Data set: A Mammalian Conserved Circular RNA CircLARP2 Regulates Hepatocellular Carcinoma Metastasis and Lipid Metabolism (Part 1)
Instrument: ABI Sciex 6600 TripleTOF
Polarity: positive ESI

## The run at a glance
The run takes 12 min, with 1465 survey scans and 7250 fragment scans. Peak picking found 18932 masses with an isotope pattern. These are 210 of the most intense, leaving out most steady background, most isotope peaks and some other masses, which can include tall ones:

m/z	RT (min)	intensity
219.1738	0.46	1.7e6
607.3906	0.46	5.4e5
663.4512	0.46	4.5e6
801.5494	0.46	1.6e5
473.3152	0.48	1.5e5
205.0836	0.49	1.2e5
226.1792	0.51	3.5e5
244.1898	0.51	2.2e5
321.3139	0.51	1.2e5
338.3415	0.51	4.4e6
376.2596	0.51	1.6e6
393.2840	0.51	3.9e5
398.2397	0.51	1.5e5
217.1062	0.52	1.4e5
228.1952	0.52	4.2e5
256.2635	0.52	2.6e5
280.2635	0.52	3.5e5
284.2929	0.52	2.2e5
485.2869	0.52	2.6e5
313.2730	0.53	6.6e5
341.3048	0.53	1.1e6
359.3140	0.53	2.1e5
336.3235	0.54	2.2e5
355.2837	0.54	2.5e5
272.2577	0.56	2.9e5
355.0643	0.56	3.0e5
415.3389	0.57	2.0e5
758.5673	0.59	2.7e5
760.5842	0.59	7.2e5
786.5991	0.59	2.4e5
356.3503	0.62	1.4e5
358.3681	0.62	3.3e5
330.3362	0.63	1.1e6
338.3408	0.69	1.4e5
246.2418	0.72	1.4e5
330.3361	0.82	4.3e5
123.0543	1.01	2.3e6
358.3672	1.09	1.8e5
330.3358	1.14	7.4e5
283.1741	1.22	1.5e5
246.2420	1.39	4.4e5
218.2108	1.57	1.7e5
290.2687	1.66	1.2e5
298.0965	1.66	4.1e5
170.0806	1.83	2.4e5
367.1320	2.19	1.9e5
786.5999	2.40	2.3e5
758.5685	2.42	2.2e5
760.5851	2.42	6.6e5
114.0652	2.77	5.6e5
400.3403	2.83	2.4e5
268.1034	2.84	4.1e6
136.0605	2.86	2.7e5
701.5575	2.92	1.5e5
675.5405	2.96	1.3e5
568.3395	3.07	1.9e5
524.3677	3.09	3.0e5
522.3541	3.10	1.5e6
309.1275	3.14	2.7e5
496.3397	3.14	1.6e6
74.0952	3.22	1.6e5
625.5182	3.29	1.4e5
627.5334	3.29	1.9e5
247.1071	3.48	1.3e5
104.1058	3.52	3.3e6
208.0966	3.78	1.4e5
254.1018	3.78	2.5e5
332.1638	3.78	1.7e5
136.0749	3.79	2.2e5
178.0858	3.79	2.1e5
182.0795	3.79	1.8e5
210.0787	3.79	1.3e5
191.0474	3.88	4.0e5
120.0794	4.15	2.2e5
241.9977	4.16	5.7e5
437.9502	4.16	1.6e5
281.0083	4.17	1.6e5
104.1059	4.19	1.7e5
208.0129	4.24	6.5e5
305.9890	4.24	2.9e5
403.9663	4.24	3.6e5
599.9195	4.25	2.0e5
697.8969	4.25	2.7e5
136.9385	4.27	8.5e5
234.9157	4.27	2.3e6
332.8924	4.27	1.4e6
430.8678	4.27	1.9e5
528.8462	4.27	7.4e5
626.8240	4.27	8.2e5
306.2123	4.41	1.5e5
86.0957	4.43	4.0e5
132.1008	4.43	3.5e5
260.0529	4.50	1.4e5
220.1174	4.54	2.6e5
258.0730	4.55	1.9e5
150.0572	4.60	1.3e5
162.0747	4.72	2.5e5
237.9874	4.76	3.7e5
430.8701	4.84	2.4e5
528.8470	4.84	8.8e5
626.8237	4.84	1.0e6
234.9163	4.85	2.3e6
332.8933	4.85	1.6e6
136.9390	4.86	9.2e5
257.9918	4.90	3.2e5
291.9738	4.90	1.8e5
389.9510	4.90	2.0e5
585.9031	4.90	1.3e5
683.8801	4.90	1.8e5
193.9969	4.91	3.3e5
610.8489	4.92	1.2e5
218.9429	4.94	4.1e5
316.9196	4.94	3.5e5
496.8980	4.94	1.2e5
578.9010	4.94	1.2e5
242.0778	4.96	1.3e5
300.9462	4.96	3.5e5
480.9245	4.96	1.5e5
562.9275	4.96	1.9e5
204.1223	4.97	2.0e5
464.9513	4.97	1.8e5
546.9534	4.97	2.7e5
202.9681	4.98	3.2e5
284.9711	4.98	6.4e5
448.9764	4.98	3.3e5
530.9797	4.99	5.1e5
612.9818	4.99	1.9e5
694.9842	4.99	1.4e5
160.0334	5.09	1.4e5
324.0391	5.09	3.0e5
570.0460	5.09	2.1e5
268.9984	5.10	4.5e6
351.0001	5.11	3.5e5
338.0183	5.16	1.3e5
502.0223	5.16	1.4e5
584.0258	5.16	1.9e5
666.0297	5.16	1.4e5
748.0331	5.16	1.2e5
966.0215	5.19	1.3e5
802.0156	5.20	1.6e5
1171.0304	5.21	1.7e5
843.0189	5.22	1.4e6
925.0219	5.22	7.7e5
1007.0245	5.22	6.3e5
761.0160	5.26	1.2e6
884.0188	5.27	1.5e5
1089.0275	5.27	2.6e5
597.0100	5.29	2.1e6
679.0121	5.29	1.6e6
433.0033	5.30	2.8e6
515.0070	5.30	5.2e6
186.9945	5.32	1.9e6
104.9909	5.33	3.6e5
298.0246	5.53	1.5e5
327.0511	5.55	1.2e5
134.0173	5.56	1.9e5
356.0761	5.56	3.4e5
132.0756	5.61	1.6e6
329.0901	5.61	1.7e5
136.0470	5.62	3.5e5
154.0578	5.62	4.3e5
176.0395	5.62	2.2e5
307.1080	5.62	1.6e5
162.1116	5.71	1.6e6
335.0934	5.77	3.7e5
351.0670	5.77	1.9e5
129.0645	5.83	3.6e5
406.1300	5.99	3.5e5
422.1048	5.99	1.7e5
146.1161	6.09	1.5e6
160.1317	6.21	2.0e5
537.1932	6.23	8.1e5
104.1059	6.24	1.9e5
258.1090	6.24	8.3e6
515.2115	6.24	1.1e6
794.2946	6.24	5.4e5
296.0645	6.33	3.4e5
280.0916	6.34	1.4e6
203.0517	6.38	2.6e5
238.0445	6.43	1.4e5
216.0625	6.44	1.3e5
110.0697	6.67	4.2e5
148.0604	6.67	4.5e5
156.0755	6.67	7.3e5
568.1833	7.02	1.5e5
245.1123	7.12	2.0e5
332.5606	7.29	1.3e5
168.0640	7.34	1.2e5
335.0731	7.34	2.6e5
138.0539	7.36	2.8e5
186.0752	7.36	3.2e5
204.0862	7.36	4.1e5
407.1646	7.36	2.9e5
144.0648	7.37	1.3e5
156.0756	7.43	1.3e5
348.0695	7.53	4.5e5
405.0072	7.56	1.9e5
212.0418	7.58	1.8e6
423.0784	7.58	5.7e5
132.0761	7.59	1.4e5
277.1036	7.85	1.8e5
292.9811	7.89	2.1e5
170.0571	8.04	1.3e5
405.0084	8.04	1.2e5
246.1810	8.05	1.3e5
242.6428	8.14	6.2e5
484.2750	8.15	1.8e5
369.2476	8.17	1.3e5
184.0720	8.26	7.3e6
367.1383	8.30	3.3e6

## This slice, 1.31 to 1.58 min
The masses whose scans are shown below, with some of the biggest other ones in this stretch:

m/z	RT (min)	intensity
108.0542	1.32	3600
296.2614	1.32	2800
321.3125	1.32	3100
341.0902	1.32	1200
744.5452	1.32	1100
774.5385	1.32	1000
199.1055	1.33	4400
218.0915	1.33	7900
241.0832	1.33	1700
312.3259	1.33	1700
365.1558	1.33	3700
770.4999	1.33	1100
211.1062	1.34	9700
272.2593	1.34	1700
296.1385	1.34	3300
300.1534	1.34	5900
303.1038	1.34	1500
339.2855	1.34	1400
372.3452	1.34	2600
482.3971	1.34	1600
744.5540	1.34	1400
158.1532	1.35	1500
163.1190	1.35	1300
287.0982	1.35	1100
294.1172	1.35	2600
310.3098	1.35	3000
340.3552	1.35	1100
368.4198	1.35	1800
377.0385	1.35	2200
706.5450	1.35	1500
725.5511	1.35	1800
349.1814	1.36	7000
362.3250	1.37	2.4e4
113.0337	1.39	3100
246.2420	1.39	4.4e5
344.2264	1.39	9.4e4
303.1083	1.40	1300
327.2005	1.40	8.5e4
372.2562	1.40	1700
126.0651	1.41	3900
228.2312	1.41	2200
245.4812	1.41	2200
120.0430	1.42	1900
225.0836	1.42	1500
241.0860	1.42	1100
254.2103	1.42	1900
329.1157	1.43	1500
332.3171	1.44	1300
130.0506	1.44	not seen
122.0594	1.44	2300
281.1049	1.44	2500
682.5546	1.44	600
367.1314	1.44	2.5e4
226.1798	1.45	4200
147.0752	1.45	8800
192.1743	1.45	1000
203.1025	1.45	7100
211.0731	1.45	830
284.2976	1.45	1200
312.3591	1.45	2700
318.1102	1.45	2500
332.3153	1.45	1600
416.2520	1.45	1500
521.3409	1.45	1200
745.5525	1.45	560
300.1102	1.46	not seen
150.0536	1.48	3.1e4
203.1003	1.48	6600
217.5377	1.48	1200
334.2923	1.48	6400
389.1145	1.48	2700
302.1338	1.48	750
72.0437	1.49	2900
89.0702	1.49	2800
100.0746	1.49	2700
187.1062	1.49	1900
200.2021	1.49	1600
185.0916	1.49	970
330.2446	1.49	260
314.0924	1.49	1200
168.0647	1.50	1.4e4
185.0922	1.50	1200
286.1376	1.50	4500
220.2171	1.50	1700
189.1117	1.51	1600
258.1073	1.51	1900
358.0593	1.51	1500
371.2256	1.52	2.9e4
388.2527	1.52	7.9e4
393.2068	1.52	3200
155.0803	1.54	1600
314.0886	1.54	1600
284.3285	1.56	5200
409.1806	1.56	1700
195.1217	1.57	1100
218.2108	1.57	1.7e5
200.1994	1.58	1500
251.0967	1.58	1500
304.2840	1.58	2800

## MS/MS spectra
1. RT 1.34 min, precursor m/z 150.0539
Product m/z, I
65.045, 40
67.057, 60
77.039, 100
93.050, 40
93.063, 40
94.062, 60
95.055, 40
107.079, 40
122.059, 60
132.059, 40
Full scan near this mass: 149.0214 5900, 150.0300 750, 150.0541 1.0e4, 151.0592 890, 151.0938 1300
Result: The ion is C8H8NO2+. Much of the strong signal is not assigned to this ion.

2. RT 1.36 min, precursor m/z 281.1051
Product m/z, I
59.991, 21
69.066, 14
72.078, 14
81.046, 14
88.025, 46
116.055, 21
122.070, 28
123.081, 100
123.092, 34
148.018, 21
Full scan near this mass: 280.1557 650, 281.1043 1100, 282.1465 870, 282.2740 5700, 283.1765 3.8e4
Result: [M+H]+ of C12H16N4O2S; best candidate, uncertain: Cc1ncc(Cn2c(C)c(CCO)sc2=O)c(N)n1. A better scan would help confirm this. The spectrum may be mixed.
Peak assignments:
  59.991 CH2NS+
  81.046 C4H5N2+
  122.070 C6H8N3+
  123.081 C8H11O+
  123.092 C7H11N2+
Possible structures for C12H16N4O2S [M+H]+ (probability):
  Cc1ncc(Cn2c(C)c(CCO)sc2=O)c(N)n1, p=53%
  not listed, p=47%

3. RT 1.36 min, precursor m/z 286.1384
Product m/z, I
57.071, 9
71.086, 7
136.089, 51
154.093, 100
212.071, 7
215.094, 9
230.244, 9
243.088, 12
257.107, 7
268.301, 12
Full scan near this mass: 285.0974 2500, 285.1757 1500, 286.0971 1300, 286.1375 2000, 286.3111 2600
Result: Low-mass fragments fit 71.086 C5H11+, 57.071 C4H9+. The spectrum may be mixed.

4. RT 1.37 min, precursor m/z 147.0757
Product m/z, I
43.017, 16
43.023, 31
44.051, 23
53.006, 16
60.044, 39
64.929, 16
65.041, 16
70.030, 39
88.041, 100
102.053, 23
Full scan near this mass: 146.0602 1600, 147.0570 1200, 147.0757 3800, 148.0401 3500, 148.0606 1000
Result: Likely formula C5H10N2O3 ([M+H]+, ion C5H11N2O3+).
Peak assignments:
  43.017 C2H3O+
  60.044 C2H6NO+ loss of C3H5NO2
  88.041 C3H6NO2+ loss of C2H5NO

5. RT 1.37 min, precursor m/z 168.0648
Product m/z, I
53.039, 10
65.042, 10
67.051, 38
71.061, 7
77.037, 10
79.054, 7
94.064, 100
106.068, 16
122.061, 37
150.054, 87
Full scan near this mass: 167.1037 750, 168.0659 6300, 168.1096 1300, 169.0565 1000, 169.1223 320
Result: [M+H]+ of Pyridoxal (C8H9NO3); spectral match. c1(C=O)c(CO)cnc(C)c1O Regioisomers cannot be ruled out by MS2.
Peak assignments:
  53.039 C4H5+
  79.054 C6H7+ loss of C2H3NO3
  94.064 C6H8N+ loss of C2H2O3
  122.061 C7H8NO+ loss of CH2O2
  150.054 C8H8NO2+ loss of H2O

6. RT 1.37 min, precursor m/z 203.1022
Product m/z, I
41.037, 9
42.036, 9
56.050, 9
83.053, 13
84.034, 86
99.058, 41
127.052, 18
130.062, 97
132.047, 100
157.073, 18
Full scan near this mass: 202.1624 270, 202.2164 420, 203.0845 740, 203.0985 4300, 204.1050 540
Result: Low-mass fragments fit 56.050 C3H6N+, 41.037 C3H5+.

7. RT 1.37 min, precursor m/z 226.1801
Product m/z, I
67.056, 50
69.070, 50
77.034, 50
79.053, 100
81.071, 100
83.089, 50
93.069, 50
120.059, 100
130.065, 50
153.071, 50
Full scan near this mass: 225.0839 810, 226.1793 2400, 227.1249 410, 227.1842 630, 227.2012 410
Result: Tentative composition C13H24NO2+. A better scan would help confirm this.

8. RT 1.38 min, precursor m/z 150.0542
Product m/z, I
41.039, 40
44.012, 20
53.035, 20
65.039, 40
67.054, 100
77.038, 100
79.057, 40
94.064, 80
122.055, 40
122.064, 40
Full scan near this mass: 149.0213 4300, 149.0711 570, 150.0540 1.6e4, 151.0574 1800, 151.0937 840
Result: Appears at about the same time as scan 5, and the two masses fit one molecule, C8H9NO3, as [M+H]+ there and [M+H-H2O]+ here. [M+H-H2O]+ of C8H9NO3; a weak lead is Pyridoxal, Cc1ncc(CO)c(C=O)c1O or something close to it. Likely class: Pyridines and derivatives.
Peak assignments:
  41.039 C3H5+
  44.012 CH2NO+
  65.039 C5H5+ loss of C3H3NO2
  67.054 C5H7+ loss of C3HNO2
  77.038 C6H5+ loss of C2H3NO2
  94.064 C6H8N+ loss of C2O2
Possible structures for C8H9NO3 [M+H-H2O]+ (probability):
  Pyridoxal, Cc1ncc(CO)c(C=O)c1O, p=43%
  not listed, p=57%

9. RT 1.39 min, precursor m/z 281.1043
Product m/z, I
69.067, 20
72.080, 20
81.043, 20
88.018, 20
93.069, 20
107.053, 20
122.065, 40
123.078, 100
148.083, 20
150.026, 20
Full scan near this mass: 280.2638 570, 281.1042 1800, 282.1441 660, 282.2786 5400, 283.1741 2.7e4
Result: [M+H]+ of C12H16N4O2S; best candidate, uncertain: Cc1ncc(Cn2c(C)c(CCO)sc2=O)c(N)n1. A better scan would help confirm this. The spectrum may be mixed.
Peak assignments:
  72.080 C4H10N+
  93.069 C7H9+
  107.053 C4H11OS+
Possible structures for C12H16N4O2S [M+H]+ (probability):
  Cc1ncc(Cn2c(C)c(CCO)sc2=O)c(N)n1, p=53%
  not listed, p=47%

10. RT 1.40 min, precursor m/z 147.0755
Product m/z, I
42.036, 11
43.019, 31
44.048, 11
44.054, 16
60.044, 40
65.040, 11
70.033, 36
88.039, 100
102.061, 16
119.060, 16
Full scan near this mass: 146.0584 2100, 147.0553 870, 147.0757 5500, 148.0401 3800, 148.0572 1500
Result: Likely formula C5H10N2O3 ([M+H]+, ion C5H11N2O3+).
Peak assignments:
  44.048 C2H6N+
  60.044 C2H6NO+ loss of C3H5NO2
  88.039 C3H6NO2+ loss of C2H5NO

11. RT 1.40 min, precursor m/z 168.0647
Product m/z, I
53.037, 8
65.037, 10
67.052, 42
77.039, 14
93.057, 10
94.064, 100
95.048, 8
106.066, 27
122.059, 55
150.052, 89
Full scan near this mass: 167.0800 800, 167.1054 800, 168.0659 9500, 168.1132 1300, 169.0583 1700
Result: Likely formula C8H9NO3 ([M+H]+, ion C8H10NO3+). Likely class: Pyridines and derivatives.
Peak assignments:
  53.037 C4H5+
  77.039 C6H5+ loss of C2H5NO3
  94.064 C6H8N+ loss of C2H2O3
  95.048 C6H7O+ loss of C2H3NO2
  106.066 C7H8N+ loss of CH2O3
  122.059 C7H8NO+ loss of CH2O2
Possible structures for C8H9NO3 [M+H]+ (probability):
  Pyridoxal, Cc1ncc(CO)c(C=O)c1O, p=14%
  not listed, p=86%

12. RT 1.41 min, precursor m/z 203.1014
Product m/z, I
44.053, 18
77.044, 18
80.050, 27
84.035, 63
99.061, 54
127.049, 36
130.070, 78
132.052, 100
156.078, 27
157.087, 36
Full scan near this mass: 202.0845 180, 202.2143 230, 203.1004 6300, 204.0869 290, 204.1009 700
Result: Unassigned.

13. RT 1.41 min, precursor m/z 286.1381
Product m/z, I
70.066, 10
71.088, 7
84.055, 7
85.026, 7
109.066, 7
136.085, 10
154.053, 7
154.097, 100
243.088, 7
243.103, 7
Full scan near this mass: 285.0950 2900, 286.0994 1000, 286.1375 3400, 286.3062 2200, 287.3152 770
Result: Tentative composition C12H20N3O5+. This spectrum alone may not be enough to confirm it. The spectrum may be mixed.
Peak assignments:
  70.066 C4H8N+
  84.055 C3H6N3+
  109.066 C7H9O+
  136.085 C7H10N3+
  154.097 C7H12N3O+

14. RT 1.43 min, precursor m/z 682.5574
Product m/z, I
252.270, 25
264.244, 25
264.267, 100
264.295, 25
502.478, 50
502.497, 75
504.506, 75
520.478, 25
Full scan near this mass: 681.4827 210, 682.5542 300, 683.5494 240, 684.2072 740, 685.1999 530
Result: Tentatively the lipid HexCer 34:1;O2 (C40H77NO8, [M+H-H2O]+).
Peak assignments:
  252.270 C17H34N+
  264.267 C18H34N+
  502.478 C30H64NO4+
  502.497 C34H64NO+

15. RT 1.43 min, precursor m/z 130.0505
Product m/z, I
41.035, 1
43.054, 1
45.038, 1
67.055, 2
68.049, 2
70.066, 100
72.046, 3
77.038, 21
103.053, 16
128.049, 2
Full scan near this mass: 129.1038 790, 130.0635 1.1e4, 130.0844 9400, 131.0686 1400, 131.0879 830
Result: Low-mass fragments fit 70.066 C4H8N+. Often a marker: 70.066 (proline immonium); isomers are possible. Ranked ion formulas (unconfirmed): C5H8NO3+, score 0.19.

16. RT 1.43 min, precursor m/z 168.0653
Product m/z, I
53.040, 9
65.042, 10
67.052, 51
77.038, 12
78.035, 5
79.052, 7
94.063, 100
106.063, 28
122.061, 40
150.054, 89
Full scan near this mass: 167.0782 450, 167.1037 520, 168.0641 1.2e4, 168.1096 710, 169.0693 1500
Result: The ion is C8H10NO3+. A better scan would help confirm this.

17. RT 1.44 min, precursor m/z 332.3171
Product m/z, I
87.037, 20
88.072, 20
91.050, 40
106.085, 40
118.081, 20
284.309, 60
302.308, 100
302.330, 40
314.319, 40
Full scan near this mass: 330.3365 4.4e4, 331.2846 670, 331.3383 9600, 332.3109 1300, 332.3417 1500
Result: Mass differences fit CH2O to 302.308. Low-mass fragments fit 106.085 C4H12NO2+.

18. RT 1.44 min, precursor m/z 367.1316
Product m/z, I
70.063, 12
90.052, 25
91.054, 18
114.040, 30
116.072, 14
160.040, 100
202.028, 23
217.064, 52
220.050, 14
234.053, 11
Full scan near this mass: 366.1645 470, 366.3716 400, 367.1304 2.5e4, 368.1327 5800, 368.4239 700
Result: [M+H]+ of C17H22N2O5S; a weak lead is COC(=O)C(NC(=O)Cc1ccccc1)C1NC(C(=O)O)C(C)(C)S1 or something close to it.
Peak assignments:
  91.054 C7H7+
  160.040 C9H6NO2+
Possible structures for C17H22N2O5S [M+H]+ (probability):
  COC(=O)C(NC(=O)Cc1ccccc1)C1NC(C(=O)O)C(C)(C)S1, p=29%
  not listed, p=71%

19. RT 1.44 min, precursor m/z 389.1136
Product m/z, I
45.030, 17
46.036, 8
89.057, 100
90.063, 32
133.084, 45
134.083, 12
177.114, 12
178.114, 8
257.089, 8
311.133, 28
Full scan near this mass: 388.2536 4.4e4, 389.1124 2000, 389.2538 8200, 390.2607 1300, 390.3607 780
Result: Tentative composition C17H22N2NaO5S+. This ion alone may not settle the call. The spectrum may be mixed.

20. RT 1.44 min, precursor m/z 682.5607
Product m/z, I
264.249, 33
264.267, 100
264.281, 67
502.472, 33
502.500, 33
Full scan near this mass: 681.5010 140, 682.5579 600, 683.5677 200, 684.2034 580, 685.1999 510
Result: Likely the lipid HexCer 34:1;O2 (C40H77NO8, [M+H-H2O]+).
Peak assignments:
  264.267 C18H34N+
  502.500 C34H64NO+

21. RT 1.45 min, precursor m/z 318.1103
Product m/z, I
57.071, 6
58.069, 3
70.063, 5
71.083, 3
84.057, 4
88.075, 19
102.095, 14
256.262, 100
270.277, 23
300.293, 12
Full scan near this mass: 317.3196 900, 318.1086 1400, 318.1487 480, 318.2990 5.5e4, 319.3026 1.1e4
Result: Low-mass fragments fit 88.075 C4H10NO+, 57.071 C4H9+. The spectrum may be mixed.

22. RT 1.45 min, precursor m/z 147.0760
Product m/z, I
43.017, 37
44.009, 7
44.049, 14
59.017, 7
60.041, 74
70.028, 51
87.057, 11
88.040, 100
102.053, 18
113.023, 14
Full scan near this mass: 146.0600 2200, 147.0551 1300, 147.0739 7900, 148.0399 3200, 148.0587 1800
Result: Likely formula C5H10N2O3 ([M+H]+, ion C5H11N2O3+).
Peak assignments:
  43.017 C2H3O+
  44.049 C2H6N+
  70.028 C3H4NO+ loss of C2H7NO2
  88.040 C3H6NO2+ loss of C2H5NO

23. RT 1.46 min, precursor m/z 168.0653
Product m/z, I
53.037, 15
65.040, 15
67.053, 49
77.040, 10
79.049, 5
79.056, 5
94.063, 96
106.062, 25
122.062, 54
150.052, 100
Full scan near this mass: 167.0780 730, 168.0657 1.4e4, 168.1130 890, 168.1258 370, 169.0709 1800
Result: The ion is C8H10NO3+. A better scan would help confirm this.

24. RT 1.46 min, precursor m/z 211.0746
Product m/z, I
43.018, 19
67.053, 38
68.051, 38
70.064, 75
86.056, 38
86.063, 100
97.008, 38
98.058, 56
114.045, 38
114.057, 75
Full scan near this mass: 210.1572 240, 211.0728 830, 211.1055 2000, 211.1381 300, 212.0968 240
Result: Low-mass fragments fit 70.064 C4H8N+, 43.018 C2H3O+. Often a marker: 70.064 (proline immonium); isomers are possible. The spectrum may be mixed.

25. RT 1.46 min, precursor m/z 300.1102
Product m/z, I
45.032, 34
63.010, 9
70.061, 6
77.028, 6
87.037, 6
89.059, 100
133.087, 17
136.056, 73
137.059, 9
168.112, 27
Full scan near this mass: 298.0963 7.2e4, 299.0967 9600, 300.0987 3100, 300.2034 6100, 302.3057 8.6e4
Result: Low-mass fragments fit 89.059 C4H9O2+, 45.032 C2H5O+. Often a marker: 89.059 (polyethylene glycol unit); isomers are possible. Ranked ion formulas (unconfirmed): C10H22NO7S+, score 0.09.

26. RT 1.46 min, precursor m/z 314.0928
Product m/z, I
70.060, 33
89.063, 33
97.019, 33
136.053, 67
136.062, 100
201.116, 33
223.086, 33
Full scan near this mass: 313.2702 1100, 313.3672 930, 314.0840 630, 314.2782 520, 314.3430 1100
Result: [M+H]+ of C11H15N5O4S; a weak lead is 5'-Deoxy-5'-(methylsulfinyl)adenosine, C[S+]([O-])CC1OC(n2cnc3c(N)ncnc32)C(O)C1O or something close to it. A better scan would help confirm this.
Peak assignments:
  136.053 C3H10N3OS+
  136.062 C5H6N5+

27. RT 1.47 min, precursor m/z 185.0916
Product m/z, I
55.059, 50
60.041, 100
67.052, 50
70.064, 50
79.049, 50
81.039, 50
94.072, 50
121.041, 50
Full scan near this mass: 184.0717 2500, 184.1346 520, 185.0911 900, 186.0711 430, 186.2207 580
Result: The ion is C8H13N2O3+. This ion alone may not settle the call.

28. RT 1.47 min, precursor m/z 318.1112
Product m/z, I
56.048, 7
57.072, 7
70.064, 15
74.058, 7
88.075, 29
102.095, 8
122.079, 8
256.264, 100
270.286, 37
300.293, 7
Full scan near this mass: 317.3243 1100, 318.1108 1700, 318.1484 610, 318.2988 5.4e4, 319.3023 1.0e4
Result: Low-mass fragments fit 88.075 C4H10NO+, 70.064 C4H8N+. The spectrum may be mixed.

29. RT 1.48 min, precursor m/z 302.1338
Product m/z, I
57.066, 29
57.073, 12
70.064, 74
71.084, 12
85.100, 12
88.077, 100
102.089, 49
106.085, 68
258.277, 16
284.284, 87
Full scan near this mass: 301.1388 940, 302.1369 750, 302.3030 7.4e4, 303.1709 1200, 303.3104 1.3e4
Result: Tentative composition C12H20N3O6+. This spectrum alone may not be enough to confirm it.

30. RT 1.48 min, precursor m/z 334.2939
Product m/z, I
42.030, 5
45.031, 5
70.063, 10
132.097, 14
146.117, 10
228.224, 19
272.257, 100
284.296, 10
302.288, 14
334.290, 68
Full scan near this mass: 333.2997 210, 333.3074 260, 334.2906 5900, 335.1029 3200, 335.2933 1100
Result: Ranked ion formulas (unconfirmed): C18H40NO4+, score 0.38.

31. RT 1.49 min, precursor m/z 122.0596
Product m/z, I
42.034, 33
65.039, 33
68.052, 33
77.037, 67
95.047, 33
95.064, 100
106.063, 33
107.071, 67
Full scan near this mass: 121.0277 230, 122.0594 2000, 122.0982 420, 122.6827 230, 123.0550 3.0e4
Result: Comes out with scan 5, whose fragments include this mass, so it may be a piece formed before the scan. Going by this scan only: Tentative composition C7H8NO+. May be an in-source fragment. Much of the strong signal is not assigned to this ion.

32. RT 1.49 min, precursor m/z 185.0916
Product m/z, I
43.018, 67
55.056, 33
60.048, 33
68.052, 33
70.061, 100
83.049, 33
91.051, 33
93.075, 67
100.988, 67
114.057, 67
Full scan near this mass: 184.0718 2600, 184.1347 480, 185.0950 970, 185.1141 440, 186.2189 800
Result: Tentative composition C8H13N2O3+. This ion alone may not settle the call. Much of the strong signal is not assigned to this ion.

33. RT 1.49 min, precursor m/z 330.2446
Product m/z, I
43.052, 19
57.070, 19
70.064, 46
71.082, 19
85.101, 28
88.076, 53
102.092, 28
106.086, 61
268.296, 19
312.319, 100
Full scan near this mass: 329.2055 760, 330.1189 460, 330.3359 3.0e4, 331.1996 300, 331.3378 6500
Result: Low-mass fragments fit 106.086 C4H12NO2+, 102.092 C5H12NO+, 88.076 C4H10NO+, 85.101 C6H13+, 70.064 C4H8N+, 57.070 C4H9+. Often a marker: 70.064 (proline immonium); isomers are possible.

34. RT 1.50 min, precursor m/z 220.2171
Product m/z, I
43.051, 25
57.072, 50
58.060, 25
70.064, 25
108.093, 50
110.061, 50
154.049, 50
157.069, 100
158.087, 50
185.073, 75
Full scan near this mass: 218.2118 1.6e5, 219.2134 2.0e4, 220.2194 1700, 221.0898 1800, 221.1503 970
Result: Unassigned. The spectrum may be mixed.

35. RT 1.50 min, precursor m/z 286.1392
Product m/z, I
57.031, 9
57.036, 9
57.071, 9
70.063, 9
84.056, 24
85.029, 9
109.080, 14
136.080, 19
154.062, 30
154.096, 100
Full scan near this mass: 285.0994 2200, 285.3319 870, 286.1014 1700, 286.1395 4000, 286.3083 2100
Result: Tentative composition C12H20N3O5+. The spectrum may be mixed.
Peak assignments:
  57.071 C4H9+
  84.056 C3H6N3+
  85.029 C4H5O2+
  154.062 C6H8N3O2+
  154.096 C7H12N3O+

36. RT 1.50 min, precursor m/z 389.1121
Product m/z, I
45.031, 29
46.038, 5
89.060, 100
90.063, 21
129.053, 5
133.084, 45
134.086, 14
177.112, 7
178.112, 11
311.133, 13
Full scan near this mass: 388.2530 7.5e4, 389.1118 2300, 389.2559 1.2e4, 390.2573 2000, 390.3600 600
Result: Tentative composition C17H22N2NaO5S+. This ion alone may not settle the call. The spectrum may be mixed.

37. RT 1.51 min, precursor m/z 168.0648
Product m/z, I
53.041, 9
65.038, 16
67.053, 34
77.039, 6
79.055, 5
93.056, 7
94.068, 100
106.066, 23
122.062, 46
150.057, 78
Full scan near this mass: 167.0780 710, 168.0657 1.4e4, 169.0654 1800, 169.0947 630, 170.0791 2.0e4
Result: The ion is C8H10NO3+. A better scan would help confirm this.

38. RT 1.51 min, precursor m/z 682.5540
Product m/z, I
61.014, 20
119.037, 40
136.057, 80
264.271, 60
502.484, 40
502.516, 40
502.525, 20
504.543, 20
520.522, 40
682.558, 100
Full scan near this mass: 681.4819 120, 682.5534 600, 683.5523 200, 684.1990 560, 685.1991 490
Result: Tentative composition C40H76NO7+. A better scan would help confirm this.

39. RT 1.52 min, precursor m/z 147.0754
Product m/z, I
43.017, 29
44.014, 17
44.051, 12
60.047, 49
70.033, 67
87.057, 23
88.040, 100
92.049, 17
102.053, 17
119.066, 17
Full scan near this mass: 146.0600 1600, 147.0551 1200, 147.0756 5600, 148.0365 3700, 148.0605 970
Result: The ion is C5H11N2O3+. A better scan would help confirm this. Much of the strong signal is not assigned to this ion.

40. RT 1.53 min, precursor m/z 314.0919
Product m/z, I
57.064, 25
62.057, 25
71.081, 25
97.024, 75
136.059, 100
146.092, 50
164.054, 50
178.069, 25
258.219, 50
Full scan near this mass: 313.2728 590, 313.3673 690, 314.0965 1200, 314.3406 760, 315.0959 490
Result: [M+H]+ of C11H15N5O4S; best candidate, uncertain: 5'-Deoxy-5'-(methylsulfinyl)adenosine, C[S+]([O-])CC1OC(n2cnc3c(N)ncnc32)C(O)C1O.
Peak assignments:
  146.092 C5H12N3O2+
Possible structures for C11H15N5O4S [M+H]+ (probability):
  5'-Deoxy-5'-(methylsulfinyl)adenosine, C[S+]([O-])CC1OC(n2cnc3c(N)ncnc32)C(O)C1O, p=51%
  Nc1ncnc2c1ncn2C1OC(COCS)C(O)C1O, p=4%
  not listed, p=45%

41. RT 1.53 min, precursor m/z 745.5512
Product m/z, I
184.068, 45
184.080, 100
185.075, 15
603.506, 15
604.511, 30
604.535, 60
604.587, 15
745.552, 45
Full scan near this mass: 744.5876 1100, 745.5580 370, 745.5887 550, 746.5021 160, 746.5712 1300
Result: Tentative composition C40H78N2O8P+. The spectrum may be mixed.

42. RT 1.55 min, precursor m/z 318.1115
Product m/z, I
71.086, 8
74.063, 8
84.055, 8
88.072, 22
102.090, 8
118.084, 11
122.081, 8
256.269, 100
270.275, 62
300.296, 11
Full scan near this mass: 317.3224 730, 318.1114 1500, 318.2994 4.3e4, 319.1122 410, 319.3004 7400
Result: Low-mass fragments fit 122.081 C4H12NO3+, 71.086 C5H11+. The spectrum may be mixed.

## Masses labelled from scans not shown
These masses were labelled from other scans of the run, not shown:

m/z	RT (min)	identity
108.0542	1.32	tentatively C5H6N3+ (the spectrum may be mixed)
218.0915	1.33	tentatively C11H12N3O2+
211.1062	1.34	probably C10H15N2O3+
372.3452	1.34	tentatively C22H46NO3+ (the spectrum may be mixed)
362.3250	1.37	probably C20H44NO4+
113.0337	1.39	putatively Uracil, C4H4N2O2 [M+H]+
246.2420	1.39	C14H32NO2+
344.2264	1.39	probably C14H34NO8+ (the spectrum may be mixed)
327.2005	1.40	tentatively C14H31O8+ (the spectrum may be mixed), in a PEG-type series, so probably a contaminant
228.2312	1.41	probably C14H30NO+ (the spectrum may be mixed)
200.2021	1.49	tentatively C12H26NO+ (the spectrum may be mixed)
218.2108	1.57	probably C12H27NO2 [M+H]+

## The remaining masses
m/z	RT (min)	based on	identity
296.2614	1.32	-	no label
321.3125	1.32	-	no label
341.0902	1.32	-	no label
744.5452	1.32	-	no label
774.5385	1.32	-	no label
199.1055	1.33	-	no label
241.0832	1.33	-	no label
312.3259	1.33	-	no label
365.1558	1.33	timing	probably [M+K]+ of the molecule that gives 344.2264 (C14H30O8)
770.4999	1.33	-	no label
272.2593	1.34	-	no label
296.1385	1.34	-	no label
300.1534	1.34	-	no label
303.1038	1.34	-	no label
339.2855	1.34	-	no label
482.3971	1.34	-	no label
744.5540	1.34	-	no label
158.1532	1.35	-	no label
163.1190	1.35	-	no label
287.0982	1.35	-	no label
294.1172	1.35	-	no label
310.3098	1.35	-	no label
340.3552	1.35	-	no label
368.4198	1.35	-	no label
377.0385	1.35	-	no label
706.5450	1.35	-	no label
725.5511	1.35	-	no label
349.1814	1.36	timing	probably [M+Na]+ of the molecule that gives 344.2264 (C14H30O8)
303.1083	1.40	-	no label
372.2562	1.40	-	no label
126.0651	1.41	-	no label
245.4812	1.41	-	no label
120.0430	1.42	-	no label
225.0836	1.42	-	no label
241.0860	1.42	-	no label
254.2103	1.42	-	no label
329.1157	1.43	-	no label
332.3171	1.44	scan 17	no label
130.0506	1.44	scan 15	no label
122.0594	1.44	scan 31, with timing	C7H8NO+, probably an in-source fragment of the molecule that gives 168.0647 (putatively Pyridoxal)
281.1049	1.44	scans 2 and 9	tentatively Cc1ncc(Cn2c(C)c(CCO)sc2=O)c(N)n1, C12H16N4O2S [M+H]+ (the spectrum may be mixed)
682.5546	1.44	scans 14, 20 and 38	likely HexCer 34:1;O2, C40H77NO8 [M+H-H2O]+
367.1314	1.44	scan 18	tentatively COC(=O)C(NC(=O)Cc1ccccc1)C1NC(C(=O)O)C(C)(C)S1 or an isomer, C17H22N2O5S [M+H]+
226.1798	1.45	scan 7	tentatively C13H24NO2+
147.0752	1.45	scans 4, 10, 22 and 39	probably C5H10N2O3 [M+H]+
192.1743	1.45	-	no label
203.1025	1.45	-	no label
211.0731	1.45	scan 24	no label
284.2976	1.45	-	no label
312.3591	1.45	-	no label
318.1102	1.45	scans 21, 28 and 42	no label
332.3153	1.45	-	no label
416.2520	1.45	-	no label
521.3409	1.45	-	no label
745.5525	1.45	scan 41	tentatively C40H78N2O8P+ (the spectrum may be mixed)
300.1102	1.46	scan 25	no label
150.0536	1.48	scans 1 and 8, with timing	probably [M+H-H2O]+ of the molecule that gives 168.0647 (putatively Pyridoxal)
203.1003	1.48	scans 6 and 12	no label
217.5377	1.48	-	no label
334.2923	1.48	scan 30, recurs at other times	no label (perhaps background, or a peak's tail)
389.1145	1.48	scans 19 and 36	tentatively C17H22N2NaO5S+ (the spectrum may be mixed)
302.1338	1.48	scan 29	tentatively C12H20N3O6+
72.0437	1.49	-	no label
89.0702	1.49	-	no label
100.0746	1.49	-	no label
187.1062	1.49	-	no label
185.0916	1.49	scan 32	tentatively C8H13N2O3+ (the spectrum may be mixed)
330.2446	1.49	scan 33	no label
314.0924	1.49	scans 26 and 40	tentatively 5'-Deoxy-5'-(methylsulfinyl)adenosine or an isomer, C11H15N5O4S [M+H]+
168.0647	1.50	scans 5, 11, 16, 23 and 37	putatively Pyridoxal, C8H9NO3 [M+H]+
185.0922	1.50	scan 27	probably C8H13N2O3+
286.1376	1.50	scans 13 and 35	tentatively C12H20N3O5+ (the spectrum may be mixed)
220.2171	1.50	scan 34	no label
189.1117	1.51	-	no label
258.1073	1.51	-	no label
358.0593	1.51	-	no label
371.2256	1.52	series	probably an ethoxylated polymer, one of a series with steps of C2H4O
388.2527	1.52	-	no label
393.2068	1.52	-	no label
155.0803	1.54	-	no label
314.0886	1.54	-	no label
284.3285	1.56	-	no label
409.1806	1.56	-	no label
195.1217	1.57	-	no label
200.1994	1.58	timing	probably [M+H-H2O]+ of the molecule that gives 218.2108 (C12H27NO2)
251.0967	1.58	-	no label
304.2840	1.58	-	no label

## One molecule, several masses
- At 1.39 min, 3 masses probably come from one molecule, C14H30O8: 344.2264 [M+NH4]+, 349.1814 [M+Na]+ and 365.1558 [M+K]+.
- At 1.50 min, 3 masses probably come from one molecule, putatively Pyridoxal (C8H9NO3): 168.0647 [M+H]+, 150.0536 [M+H-H2O]+ and 122.0594 fragment.
- At 1.57 min, 2 masses probably come from one molecule, C12H27NO2: 218.2108 [M+H]+ and 200.1994 [M+H-H2O]+.